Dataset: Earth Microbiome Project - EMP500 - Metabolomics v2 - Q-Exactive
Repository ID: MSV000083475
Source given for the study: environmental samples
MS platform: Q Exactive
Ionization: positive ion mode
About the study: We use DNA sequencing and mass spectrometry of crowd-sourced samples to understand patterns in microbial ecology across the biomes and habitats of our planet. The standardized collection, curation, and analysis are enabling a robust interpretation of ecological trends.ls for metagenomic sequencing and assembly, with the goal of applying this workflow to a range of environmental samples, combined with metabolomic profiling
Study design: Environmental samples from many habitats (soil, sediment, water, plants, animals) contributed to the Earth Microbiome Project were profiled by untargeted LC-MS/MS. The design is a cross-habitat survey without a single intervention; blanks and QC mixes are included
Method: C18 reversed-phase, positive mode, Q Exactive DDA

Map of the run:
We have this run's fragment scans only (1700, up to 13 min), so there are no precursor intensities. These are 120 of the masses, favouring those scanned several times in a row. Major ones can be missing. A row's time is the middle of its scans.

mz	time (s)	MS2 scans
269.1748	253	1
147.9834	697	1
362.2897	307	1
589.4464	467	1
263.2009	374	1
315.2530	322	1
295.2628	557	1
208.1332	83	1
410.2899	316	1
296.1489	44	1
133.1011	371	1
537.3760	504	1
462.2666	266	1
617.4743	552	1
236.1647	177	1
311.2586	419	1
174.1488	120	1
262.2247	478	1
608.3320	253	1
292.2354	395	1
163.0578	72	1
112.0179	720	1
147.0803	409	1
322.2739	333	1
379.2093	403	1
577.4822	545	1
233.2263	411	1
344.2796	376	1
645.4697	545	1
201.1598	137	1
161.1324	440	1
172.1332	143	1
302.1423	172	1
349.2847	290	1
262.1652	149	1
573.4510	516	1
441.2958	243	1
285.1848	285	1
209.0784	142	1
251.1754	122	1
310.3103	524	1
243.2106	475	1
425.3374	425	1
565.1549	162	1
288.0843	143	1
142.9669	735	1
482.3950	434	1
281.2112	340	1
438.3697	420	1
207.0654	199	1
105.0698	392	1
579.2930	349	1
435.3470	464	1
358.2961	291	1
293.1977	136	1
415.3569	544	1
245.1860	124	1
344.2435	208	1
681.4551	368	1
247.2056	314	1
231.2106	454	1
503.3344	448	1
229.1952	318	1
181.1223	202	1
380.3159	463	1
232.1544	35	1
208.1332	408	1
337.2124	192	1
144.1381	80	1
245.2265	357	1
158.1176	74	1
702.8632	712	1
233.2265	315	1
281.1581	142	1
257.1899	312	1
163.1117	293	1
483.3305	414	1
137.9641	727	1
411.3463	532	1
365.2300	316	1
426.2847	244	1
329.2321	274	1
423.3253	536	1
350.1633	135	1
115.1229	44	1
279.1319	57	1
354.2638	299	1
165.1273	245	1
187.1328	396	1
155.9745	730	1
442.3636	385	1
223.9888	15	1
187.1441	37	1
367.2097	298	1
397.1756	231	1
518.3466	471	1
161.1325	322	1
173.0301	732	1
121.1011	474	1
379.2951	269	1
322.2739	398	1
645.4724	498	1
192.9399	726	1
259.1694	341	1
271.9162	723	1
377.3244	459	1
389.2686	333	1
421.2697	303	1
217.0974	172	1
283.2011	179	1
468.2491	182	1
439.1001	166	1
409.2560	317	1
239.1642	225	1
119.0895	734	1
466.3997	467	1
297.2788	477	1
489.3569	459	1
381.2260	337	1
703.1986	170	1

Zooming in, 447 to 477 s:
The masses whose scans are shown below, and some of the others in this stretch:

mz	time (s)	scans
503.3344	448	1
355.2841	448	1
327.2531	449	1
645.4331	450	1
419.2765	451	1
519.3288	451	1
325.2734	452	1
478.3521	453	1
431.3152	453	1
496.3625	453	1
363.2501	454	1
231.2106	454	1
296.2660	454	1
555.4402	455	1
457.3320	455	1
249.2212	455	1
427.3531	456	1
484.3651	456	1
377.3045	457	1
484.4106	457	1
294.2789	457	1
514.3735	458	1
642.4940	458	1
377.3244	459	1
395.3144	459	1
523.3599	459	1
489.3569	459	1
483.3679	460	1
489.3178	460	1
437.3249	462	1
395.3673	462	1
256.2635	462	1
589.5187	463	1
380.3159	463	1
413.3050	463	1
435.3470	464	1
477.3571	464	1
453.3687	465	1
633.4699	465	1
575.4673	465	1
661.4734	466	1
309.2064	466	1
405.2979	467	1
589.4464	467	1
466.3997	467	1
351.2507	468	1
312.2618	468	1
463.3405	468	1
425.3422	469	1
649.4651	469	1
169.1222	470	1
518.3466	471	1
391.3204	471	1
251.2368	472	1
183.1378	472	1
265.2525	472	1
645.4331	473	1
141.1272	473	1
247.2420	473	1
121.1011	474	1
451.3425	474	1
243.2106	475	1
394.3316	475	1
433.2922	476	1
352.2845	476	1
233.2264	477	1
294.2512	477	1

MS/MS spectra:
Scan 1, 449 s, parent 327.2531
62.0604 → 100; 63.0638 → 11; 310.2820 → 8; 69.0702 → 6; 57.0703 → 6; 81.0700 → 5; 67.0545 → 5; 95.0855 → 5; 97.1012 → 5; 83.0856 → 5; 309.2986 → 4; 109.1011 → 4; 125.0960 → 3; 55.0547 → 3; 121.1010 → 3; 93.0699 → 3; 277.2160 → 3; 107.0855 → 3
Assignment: C19H35O4+; most likely C19H34O4 as [M+H]+. No structure assigned. Much of the strong signal is not assigned to this ion.

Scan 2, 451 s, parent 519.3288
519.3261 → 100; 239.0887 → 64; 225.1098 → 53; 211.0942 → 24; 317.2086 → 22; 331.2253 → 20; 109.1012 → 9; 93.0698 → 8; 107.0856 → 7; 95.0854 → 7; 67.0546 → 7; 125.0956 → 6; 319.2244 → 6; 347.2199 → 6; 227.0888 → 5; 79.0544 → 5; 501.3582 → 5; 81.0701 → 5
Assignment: C28H48NaO7+; most likely C28H48O7 as [M+Na]+. No structure assigned.
Assigned peaks:
  519.3261: precursor
  347.2199: C19H32NaO4+
  331.2253: C19H32NaO3+
  319.2244: C18H32NaO3+
  317.2086: C18H30NaO3+
  239.0887: C10H16NaO5+
  227.0888: C9H16NaO5+
  225.1098: C10H18NaO4+
  211.0942: C9H16NaO4+
  125.0956: C8H13O+
  109.1012: C8H13+
  107.0856: C8H11+
  95.0854: C7H11+
  93.0698: C7H9+
  81.0701: C6H9+
  79.0544: C6H7+
  67.0546: C5H7+

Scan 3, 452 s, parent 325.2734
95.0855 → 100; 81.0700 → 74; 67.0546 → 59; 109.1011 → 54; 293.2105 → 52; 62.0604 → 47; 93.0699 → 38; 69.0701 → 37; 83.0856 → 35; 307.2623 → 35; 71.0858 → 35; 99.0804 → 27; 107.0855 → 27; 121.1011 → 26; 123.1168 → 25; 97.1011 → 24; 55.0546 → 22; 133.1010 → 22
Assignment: Composition C20H37O3+; not identified further.
Assigned peaks:
  307.2623: C20H35O2+ (H2O lost)
  123.1168: C9H15+
  109.1011: C8H13+
  107.0855: C8H11+
  99.0804: C6H11O+
  97.1011: C7H13+
  95.0855: C7H11+
  93.0699: C7H9+
  83.0856: C6H11+
  81.0700: C6H9+
  71.0858: C5H11+
  69.0701: C5H9+
  67.0546: C5H7+
  55.0546: C4H7+

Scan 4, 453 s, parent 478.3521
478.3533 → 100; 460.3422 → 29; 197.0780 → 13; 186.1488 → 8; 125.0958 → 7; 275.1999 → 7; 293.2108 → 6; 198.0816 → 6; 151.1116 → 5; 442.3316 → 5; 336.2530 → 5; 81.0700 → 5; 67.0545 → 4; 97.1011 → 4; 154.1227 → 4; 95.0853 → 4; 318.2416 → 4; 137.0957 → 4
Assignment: Mass differences fit H2O to 460.3422, 2 H2O to 442.3316. Low-mass fragments fit 154.1227 C9H16NO+, 151.1116 C10H15O+, 137.0957 C9H13O+, 125.0958 C8H13O+, 97.1011 C7H13+, 95.0853 C7H11+, 81.0700 C6H9+, 67.0545 C5H7+.

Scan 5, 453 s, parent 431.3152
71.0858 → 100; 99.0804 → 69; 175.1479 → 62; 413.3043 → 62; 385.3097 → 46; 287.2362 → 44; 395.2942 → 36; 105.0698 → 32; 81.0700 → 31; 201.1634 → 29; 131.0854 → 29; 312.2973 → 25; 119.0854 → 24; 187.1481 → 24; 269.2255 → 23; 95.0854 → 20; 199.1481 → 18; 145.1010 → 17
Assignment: Best ion formula, uncertain: C27H43O4+.
Assigned peaks:
  413.3043: C27H41O3+ (H2O lost)
  395.2942: C27H39O2+ (2 H2O lost)
  385.3097: C26H41O2+ (CH2O2 lost)
  287.2362: C20H31O+
  269.2255: C20H29+
  201.1634: C15H21+
  199.1481: C15H19+
  187.1481: C14H19+
  175.1479: C13H19+
  145.1010: C11H13+
  131.0854: C10H11+
  119.0854: C9H11+
  105.0698: C8H9+
  99.0804: C6H11O+
  95.0854: C7H11+
  81.0700: C6H9+
  71.0858: C5H11+

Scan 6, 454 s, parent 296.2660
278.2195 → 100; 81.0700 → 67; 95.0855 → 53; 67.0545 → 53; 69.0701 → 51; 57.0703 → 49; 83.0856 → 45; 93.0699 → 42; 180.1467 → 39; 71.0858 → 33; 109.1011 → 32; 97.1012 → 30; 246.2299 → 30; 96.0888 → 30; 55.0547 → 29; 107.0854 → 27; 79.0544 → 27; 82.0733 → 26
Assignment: Composition C19H35O2+; not identified further. Likely class: Fatty Acyls. The selected precursor is its M+1 isotope peak.

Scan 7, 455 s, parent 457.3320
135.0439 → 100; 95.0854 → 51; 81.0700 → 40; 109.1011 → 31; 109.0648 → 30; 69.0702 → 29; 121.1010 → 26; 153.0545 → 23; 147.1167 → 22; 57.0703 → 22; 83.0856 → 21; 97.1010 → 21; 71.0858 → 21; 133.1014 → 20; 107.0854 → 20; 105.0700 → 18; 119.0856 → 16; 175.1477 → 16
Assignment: Composition C29H45O4+; not identified further.
Assigned peaks:
  175.1477: C13H19+
  153.0545: C8H9O3+
  147.1167: C11H15+
  135.0439: C8H7O2+
  119.0856: C9H11+
  109.1011: C8H13+
  109.0648: C7H9O+
  107.0854: C8H11+
  105.0700: C8H9+
  97.1010: C7H13+
  95.0854: C7H11+
  83.0856: C6H11+
  81.0700: C6H9+
  71.0858: C5H11+
  69.0702: C5H9+
  57.0703: C4H9+

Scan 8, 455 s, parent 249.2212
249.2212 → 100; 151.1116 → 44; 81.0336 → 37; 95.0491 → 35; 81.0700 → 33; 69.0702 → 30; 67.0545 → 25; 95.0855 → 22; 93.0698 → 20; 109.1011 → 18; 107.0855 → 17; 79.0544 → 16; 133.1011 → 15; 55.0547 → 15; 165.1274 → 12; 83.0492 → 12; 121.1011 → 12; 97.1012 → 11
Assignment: Composition C17H29O+; not identified further.
Assigned peaks:
  249.2212: precursor
  165.1274: C11H17O+ (C6H12 lost)
  151.1116: C10H15O+ (C7H14 lost)
  109.1011: C8H13+
  107.0855: C8H11+
  97.1012: C7H13+
  95.0855: C7H11+
  95.0491: C6H7O+
  93.0698: C7H9+
  83.0492: C5H7O+
  81.0700: C6H9+
  81.0336: C5H5O+
  79.0544: C6H7+
  69.0702: C5H9+
  67.0545: C5H7+
  55.0547: C4H7+

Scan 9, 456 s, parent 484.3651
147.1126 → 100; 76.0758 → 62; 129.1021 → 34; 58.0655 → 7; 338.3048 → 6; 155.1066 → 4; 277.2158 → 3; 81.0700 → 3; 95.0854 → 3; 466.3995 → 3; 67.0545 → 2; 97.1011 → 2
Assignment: Low-mass fragments fit 147.1126 C6H15N2O2+, 129.1021 C6H13N2O+, 76.0758 C3H10NO+, 58.0655 C3H8N+. Candidate ion formulas, none certain: C28H46N5O2+, score 0.16.

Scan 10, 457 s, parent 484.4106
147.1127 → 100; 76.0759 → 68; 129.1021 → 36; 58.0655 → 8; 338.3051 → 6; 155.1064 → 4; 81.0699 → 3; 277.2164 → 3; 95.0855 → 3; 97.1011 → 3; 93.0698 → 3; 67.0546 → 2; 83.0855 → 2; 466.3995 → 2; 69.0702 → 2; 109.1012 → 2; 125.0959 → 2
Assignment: C27H54N3O4+; most likely C27H53N3O4 as [M+H]+. No structure assigned.
Assigned peaks:
  338.3051: C21H40NO2+
  147.1127: C6H15N2O2+
  129.1021: C6H13N2O+
  76.0759: C3H10NO+
  58.0655: C3H8N+

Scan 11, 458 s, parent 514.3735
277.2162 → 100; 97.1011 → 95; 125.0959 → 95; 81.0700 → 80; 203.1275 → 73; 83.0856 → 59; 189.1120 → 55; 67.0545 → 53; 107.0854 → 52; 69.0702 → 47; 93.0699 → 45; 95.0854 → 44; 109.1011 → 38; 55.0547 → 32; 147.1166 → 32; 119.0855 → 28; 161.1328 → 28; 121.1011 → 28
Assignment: Best ion formula, uncertain: C28H52NO7+.
Assigned peaks:
  277.2162: C18H29O2+
  203.1275: C10H19O4+
  189.1120: C9H17O4+
  161.1328: C12H17+
  147.1166: C11H15+
  125.0959: C8H13O+
  119.0855: C9H11+
  109.1011: C8H13+
  107.0854: C8H11+
  97.1011: C7H13+
  95.0854: C7H11+
  93.0699: C7H9+
  83.0856: C6H11+
  81.0700: C6H9+
  69.0702: C5H9+
  67.0545: C5H7+
  55.0547: C4H7+

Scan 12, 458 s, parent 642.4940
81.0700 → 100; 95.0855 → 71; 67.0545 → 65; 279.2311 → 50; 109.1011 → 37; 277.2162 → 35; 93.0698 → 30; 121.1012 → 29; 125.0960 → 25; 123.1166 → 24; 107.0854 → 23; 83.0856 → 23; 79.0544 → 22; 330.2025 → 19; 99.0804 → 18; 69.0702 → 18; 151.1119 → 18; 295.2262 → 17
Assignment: Best ion formula, uncertain: C36H68NO8+. The call may need more than this one scan.
Assigned peaks:
  295.2262: C18H31O3+
  279.2311: C18H31O2+
  277.2162: C18H29O2+
  151.1119: C10H15O+
  125.0960: C8H13O+
  123.1166: C9H15+
  109.1011: C8H13+
  107.0854: C8H11+
  99.0804: C6H11O+
  95.0855: C7H11+
  93.0698: C7H9+
  83.0856: C6H11+
  81.0700: C6H9+
  79.0544: C6H7+
  69.0702: C5H9+
  67.0545: C5H7+

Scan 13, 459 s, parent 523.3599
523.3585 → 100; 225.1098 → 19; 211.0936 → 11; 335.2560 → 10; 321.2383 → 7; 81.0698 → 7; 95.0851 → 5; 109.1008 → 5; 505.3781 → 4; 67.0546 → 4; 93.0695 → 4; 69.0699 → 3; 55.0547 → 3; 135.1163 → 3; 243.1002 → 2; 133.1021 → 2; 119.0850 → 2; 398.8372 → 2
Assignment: Best ion formula, uncertain: C28H52NaO7+.
Assigned peaks:
  523.3585: precursor
  335.2560: C19H36NaO3+
  225.1098: C10H18NaO4+
  211.0936: C9H16NaO4+
  135.1163: C10H15+
  119.0850: C9H11+
  109.1008: C8H13+
  95.0851: C7H11+
  93.0695: C7H9+
  81.0698: C6H9+
  69.0699: C5H9+
  67.0546: C5H7+
  55.0547: C4H7+

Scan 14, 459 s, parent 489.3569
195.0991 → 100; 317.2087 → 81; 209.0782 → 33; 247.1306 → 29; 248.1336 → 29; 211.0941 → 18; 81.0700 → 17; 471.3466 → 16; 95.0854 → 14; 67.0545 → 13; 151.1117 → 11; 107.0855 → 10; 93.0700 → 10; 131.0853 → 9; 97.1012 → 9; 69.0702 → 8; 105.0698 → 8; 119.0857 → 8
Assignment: Best ion formula, uncertain: C30H49O5+.

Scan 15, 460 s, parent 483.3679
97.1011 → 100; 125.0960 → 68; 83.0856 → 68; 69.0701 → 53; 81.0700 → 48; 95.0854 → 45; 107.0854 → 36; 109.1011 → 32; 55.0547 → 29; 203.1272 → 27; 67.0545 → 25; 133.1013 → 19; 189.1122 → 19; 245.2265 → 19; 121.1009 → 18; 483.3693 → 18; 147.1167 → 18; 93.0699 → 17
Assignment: C28H51O6+ fits the precursor's mass; [M+H]+ of C28H50O6. Structure not assigned.
Assigned peaks:
  483.3693: precursor
  245.2265: C18H29+
  203.1272: C10H19O4+
  189.1122: C9H17O4+
  147.1167: C11H15+
  125.0960: C8H13O+
  109.1011: C8H13+
  107.0854: C8H11+
  97.1011: C7H13+
  95.0854: C7H11+
  93.0699: C7H9+
  83.0856: C6H11+
  81.0700: C6H9+
  69.0701: C5H9+
  67.0545: C5H7+
  55.0547: C4H7+

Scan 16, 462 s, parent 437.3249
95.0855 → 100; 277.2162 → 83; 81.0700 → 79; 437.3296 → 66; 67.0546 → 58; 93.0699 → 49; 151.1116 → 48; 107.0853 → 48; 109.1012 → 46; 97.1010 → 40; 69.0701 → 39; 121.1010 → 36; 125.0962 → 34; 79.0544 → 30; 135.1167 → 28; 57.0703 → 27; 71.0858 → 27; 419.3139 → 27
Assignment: Mass differences fit H2O to 419.3139. Candidate ion formulas, none certain: C26H45O5+, score 0.90. If C26H45O5+: peaks explained: 277.2162 C18H29O2+, 151.1116 C10H15O+, 135.1167 C10H15+, 125.0962 C8H13O+, 109.1012 C8H13+, 107.0853 C8H11+, 97.1010 C7H13+, 95.0855 C7H11+, 93.0699 C7H9+, 81.0700 C6H9+, 79.0544 C6H7+, 71.0858 C5H11+, 69.0701 C5H9+, 67.0546 C5H7+, 57.0703 C4H9+.

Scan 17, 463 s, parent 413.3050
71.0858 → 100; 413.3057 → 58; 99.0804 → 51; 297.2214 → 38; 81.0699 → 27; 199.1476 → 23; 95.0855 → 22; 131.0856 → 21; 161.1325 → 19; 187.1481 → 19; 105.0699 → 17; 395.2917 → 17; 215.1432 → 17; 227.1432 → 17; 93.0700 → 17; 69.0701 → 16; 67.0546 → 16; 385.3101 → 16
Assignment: Composition C27H41O3+; not identified further.
Assigned peaks:
  413.3057: precursor
  385.3101: C26H41O2+ (CO lost)
  297.2214: C21H29O+
  227.1432: C16H19O+
  215.1432: C15H19O+
  199.1476: C15H19+
  187.1481: C14H19+
  161.1325: C12H17+
  131.0856: C10H11+
  105.0699: C8H9+
  99.0804: C6H11O+
  95.0855: C7H11+
  93.0700: C7H9+
  81.0699: C6H9+
  71.0858: C5H11+
  69.0701: C5H9+
  67.0546: C5H7+

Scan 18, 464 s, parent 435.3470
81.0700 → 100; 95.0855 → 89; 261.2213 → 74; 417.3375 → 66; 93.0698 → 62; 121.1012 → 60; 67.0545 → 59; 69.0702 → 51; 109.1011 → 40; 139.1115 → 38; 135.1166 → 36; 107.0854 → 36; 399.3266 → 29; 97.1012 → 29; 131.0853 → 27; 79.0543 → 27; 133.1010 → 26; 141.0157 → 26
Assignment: Composition C27H47O4+; not identified further.
Assigned peaks:
  417.3375: C27H45O3+ (H2O lost)
  399.3266: C27H43O2+ (2 H2O lost)
  261.2213: C18H29O+
  139.1115: C9H15O+
  135.1166: C10H15+
  131.0853: C10H11+
  109.1011: C8H13+
  107.0854: C8H11+
  97.1012: C7H13+
  95.0855: C7H11+
  93.0698: C7H9+
  81.0700: C6H9+
  79.0543: C6H7+
  69.0702: C5H9+
  67.0545: C5H7+

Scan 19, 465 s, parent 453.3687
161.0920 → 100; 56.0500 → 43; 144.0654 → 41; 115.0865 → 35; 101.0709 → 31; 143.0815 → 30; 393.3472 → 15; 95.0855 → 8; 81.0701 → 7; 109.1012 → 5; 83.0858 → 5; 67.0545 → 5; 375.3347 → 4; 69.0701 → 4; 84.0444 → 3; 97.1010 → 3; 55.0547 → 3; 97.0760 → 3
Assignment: Best ion formula, uncertain: C26H49N2O4+.
Assigned peaks:
  393.3472: C24H45N2O2+ (C2H4O2 lost)
  161.0920: C6H13N2O3+
  144.0654: C6H10NO3+
  143.0815: C6H11N2O2+
  115.0865: C5H11N2O+
  109.1012: C8H13+
  101.0709: C4H9N2O+
  95.0855: C7H11+
  83.0858: C6H11+
  81.0701: C6H9+
  69.0701: C5H9+
  67.0545: C5H7+
  56.0500: C3H6N+

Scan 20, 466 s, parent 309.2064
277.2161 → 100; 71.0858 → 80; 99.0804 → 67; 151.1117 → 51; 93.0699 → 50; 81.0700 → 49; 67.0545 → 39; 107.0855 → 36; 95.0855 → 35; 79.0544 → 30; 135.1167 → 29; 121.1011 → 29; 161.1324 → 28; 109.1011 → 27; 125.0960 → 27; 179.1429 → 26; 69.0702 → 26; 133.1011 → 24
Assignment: Level 3: related to FA 18:3;O, with +O -H2 (+13.9793 Da). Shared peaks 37, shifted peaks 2. Formula C18H28O4, [M+H]+. Probably CH2 oxidized to a carbonyl; the site is not known.
Assigned peaks:
  179.1429: C12H19O+
  161.1324: C12H17+
  151.1117: C10H15O+
  135.1167: C10H15+
  125.0960: C8H13O+
  109.1011: C8H13+
  107.0855: C8H11+
  99.0804: C6H11O+
  95.0855: C7H11+
  93.0699: C7H9+
  81.0700: C6H9+
  79.0544: C6H7+
  71.0858: C5H11+
  69.0702: C5H9+
  67.0545: C5H7+

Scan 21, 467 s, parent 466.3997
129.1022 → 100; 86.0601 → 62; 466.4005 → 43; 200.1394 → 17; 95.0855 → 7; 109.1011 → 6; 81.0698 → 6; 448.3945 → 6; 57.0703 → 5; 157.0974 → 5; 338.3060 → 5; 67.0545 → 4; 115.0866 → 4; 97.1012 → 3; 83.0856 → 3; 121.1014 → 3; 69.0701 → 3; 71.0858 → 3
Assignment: Best ion formula, uncertain: C27H52N3O3+. Another ion of the same compound would help confirm this.
Assigned peaks:
  466.4005: precursor
  338.3060: C21H40NO2+
  200.1394: C9H18N3O2+
  157.0974: C7H13N2O2+
  129.1022: C6H13N2O+
  109.1011: C8H13+
  95.0855: C7H11+
  86.0601: C4H8NO+
  81.0698: C6H9+
  67.0545: C5H7+
  57.0703: C4H9+

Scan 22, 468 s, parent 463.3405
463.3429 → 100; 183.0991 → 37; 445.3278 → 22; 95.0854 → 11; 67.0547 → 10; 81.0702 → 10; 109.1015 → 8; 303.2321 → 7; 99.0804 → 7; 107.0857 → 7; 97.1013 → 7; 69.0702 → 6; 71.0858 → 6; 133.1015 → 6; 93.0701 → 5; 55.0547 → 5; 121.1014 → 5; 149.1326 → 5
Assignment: Best ion formula, uncertain: C28H47O5+. Another ion of the same compound would help confirm this.
Assigned peaks:
  463.3429: precursor
  303.2321: C20H31O2+
  149.1326: C11H17+
  109.1015: C8H13+
  107.0857: C8H11+
  99.0804: C6H11O+
  97.1013: C7H13+
  95.0854: C7H11+
  93.0701: C7H9+
  81.0702: C6H9+
  71.0858: C5H11+
  69.0702: C5H9+
  67.0547: C5H7+
  55.0547: C4H7+

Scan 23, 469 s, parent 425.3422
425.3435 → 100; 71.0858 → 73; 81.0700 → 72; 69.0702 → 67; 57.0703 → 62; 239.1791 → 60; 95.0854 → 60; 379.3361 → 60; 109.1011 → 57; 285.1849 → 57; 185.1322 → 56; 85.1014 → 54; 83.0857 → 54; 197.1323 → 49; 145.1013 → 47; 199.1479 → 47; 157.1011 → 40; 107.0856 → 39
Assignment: Composition C29H45O2+; not identified further. Likely class: Steroids and steroid derivatives.
Assigned peaks:
  425.3435: precursor
  379.3361: C28H43+ (CH2O2 lost)
  285.1849: C19H25O2+
  239.1791: C18H23+
  199.1479: C15H19+
  197.1323: C15H17+
  185.1322: C14H17+
  157.1011: C12H13+
  145.1013: C11H13+
  109.1011: C8H13+
  107.0856: C8H11+
  95.0854: C7H11+
  85.1014: C6H13+
  83.0857: C6H11+
  81.0700: C6H9+
  71.0858: C5H11+
  69.0702: C5H9+
  57.0703: C4H9+

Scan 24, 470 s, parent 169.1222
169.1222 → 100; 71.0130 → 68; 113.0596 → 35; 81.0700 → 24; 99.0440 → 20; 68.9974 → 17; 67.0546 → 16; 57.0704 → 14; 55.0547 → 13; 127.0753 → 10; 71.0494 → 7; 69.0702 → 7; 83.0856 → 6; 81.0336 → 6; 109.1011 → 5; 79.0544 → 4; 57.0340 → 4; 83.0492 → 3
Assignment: Composition C10H17O2+; not identified further.
Assigned peaks:
  169.1222: precursor
  127.0753: C7H11O2+ (C3H6 lost)
  113.0596: C6H9O2+ (C4H8 lost)
  109.1011: C8H13+ (C2H4O2 lost)
  99.0440: C5H7O2+ (C5H10 lost)
  83.0856: C6H11+ (C4H6O2 lost)
  83.0492: C5H7O+ (C5H10O lost)
  81.0700: C6H9+ (C4H8O2 lost)
  81.0336: C5H5O+ (C5H12O lost)
  79.0544: C6H7+ (C4H10O2 lost)
  71.0494: C4H7O+ (C6H10O lost)
  71.0130: C3H3O2+ (C7H14 lost)
  69.0702: C5H9+
  68.9974: C3HO2+
  67.0546: C5H7+
  57.0704: C4H9+
  57.0340: C3H5O+
  55.0547: C4H7+

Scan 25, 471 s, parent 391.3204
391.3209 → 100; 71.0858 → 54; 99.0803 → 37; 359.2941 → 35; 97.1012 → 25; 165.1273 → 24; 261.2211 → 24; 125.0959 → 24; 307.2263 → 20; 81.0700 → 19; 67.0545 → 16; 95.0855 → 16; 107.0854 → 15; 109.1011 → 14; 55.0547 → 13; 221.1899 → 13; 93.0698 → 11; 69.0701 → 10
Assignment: Best ion formula, uncertain: C25H43O3+.
Assigned peaks:
  391.3209: precursor
  359.2941: C24H39O2+ (CH4O lost)
  307.2263: C19H31O3+ (C6H12 lost)
  261.2211: C18H29O+
  221.1899: C15H25O+
  165.1273: C11H17O+
  125.0959: C8H13O+
  109.1011: C8H13+
  107.0854: C8H11+
  99.0803: C6H11O+
  97.1012: C7H13+
  95.0855: C7H11+
  93.0698: C7H9+
  81.0700: C6H9+
  71.0858: C5H11+
  69.0701: C5H9+
  67.0545: C5H7+
  55.0547: C4H7+

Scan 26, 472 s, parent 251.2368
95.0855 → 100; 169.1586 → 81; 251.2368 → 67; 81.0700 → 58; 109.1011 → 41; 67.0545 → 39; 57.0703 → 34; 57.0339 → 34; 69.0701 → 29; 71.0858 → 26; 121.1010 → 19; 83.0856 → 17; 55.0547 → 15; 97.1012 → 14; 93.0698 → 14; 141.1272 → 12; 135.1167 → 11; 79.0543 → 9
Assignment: Composition C17H31O+; not identified further. Likely class: Organooxygen compounds.
Assigned peaks:
  251.2368: precursor
  169.1586: C11H21O+ (C6H10 lost)
  141.1272: C9H17O+
  135.1167: C10H15+
  109.1011: C8H13+
  97.1012: C7H13+
  95.0855: C7H11+
  93.0698: C7H9+
  83.0856: C6H11+
  81.0700: C6H9+
  79.0543: C6H7+
  71.0858: C5H11+
  69.0701: C5H9+
  67.0545: C5H7+
  57.0703: C4H9+
  57.0339: C3H5O+
  55.0547: C4H7+

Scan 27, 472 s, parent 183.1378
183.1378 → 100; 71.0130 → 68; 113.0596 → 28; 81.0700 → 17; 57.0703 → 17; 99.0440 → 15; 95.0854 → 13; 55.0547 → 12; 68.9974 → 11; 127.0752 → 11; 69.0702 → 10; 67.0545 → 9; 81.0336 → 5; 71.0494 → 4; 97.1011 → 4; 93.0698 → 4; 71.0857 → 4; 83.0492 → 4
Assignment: Composition C11H19O2+; not identified further.
Assigned peaks:
  183.1378: precursor
  127.0752: C7H11O2+ (C4H8 lost)
  113.0596: C6H9O2+ (C5H10 lost)
  99.0440: C5H7O2+ (C6H12 lost)
  97.1011: C7H13+ (C4H6O2 lost)
  95.0854: C7H11+ (C4H8O2 lost)
  93.0698: C7H9+ (C4H10O2 lost)
  83.0492: C5H7O+
  81.0700: C6H9+
  81.0336: C5H5O+
  71.0857: C5H11+
  71.0494: C4H7O+
  71.0130: C3H3O2+
  69.0702: C5H9+
  68.9974: C3HO2+
  67.0545: C5H7+
  57.0703: C4H9+
  55.0547: C4H7+

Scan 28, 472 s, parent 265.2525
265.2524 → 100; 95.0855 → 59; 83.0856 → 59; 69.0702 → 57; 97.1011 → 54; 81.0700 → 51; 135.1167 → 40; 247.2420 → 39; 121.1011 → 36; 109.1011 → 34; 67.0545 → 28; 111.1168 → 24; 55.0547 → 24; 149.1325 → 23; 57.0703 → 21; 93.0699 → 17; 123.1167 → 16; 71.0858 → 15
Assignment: Composition C18H33O+; not identified further. Likely class: Fatty Acyls.
Assigned peaks:
  265.2524: precursor
  247.2420: C18H31+ (H2O lost)
  149.1325: C11H17+
  135.1167: C10H15+
  123.1167: C9H15+
  111.1168: C8H15+
  109.1011: C8H13+
  97.1011: C7H13+
  95.0855: C7H11+
  93.0699: C7H9+
  83.0856: C6H11+
  81.0700: C6H9+
  71.0858: C5H11+
  69.0702: C5H9+
  67.0545: C5H7+
  57.0703: C4H9+
  55.0547: C4H7+

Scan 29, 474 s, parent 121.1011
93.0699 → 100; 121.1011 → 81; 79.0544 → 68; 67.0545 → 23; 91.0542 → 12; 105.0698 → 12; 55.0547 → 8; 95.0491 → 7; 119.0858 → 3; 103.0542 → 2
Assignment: Composition C9H13+; not identified further.
Assigned peaks:
  105.0698: C8H9+ (CH4 lost)
  93.0699: C7H9+ (C2H4 lost)
  91.0542: C7H7+ (C2H6 lost)
  79.0544: C6H7+ (C3H6 lost)
  67.0545: C5H7+ (C4H6 lost)
  55.0547: C4H7+ (C5H6 lost)

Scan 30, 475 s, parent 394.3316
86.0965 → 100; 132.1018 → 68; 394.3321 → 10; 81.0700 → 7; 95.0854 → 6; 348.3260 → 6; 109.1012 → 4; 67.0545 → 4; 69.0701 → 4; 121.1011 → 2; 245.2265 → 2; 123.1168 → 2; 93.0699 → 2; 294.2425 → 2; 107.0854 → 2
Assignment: Lipid FA 18:2 amide of leucine (C24H43NO3, [M+H]+), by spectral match. Class: N-acyl amide.
Assigned peaks:
  394.3321: precursor
  348.3260: C23H42NO+ (CH2O2 lost)
  245.2265: C18H29+
  132.1018: C6H14NO2+
  123.1168: C9H15+
  109.1012: C8H13+
  107.0854: C8H11+
  95.0854: C7H11+
  93.0699: C7H9+
  86.0965: C5H12N+
  81.0700: C6H9+
  69.0701: C5H9+
  67.0545: C5H7+

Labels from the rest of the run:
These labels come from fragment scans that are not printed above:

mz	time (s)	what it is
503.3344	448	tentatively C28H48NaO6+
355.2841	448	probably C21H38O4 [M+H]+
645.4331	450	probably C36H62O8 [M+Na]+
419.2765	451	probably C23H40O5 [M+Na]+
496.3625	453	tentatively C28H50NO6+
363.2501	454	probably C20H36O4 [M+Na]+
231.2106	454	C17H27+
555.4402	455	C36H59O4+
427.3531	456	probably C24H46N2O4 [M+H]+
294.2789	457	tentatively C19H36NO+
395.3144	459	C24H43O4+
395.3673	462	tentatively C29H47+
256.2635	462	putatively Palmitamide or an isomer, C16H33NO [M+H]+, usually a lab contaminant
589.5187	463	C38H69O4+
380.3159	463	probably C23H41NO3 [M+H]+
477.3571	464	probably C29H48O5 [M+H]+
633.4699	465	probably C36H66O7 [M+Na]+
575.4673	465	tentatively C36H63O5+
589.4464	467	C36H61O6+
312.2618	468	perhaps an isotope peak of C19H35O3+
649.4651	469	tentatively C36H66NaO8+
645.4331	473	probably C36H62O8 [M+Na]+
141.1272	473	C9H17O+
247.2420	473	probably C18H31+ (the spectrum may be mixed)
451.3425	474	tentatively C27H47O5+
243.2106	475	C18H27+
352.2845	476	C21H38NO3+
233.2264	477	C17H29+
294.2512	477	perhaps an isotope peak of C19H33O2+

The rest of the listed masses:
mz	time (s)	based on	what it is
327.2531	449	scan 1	probably C19H34O4 [M+H]+ (the spectrum may be mixed)
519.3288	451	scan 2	probably C28H48O7 [M+Na]+
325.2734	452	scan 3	C20H37O3+
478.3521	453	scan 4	unassigned
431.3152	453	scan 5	tentatively C27H43O4+
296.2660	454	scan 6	perhaps an isotope peak of C19H35O2+
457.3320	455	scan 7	C29H45O4+
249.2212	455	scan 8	C17H29O+
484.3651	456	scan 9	unassigned
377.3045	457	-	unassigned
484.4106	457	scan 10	probably C27H53N3O4 [M+H]+
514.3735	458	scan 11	tentatively C28H52NO7+
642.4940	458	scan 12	tentatively C36H68NO8+
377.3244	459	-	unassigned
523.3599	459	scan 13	tentatively C28H52NaO7+
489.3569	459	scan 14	tentatively C30H49O5+
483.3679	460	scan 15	probably C28H50O6 [M+H]+
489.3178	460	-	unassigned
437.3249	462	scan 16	unassigned
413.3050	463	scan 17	C27H41O3+
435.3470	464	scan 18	C27H47O4+
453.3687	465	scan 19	tentatively C26H49N2O4+
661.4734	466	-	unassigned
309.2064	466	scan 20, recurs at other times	probably C18H28O4 [M+H]+ (perhaps background, or a peak's tail)
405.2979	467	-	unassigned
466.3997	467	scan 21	tentatively C27H52N3O3+
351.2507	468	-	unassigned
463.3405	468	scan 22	tentatively C28H47O5+
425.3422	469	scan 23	C29H45O2+
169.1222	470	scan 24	C10H17O2+
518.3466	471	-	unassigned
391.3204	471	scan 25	tentatively C25H43O3+
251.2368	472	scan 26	C17H31O+
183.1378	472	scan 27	C11H19O2+
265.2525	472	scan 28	C18H33O+
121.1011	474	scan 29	C9H13+
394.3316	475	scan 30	putatively FA 18:2 amide of leucine, C24H43NO3 [M+H]+
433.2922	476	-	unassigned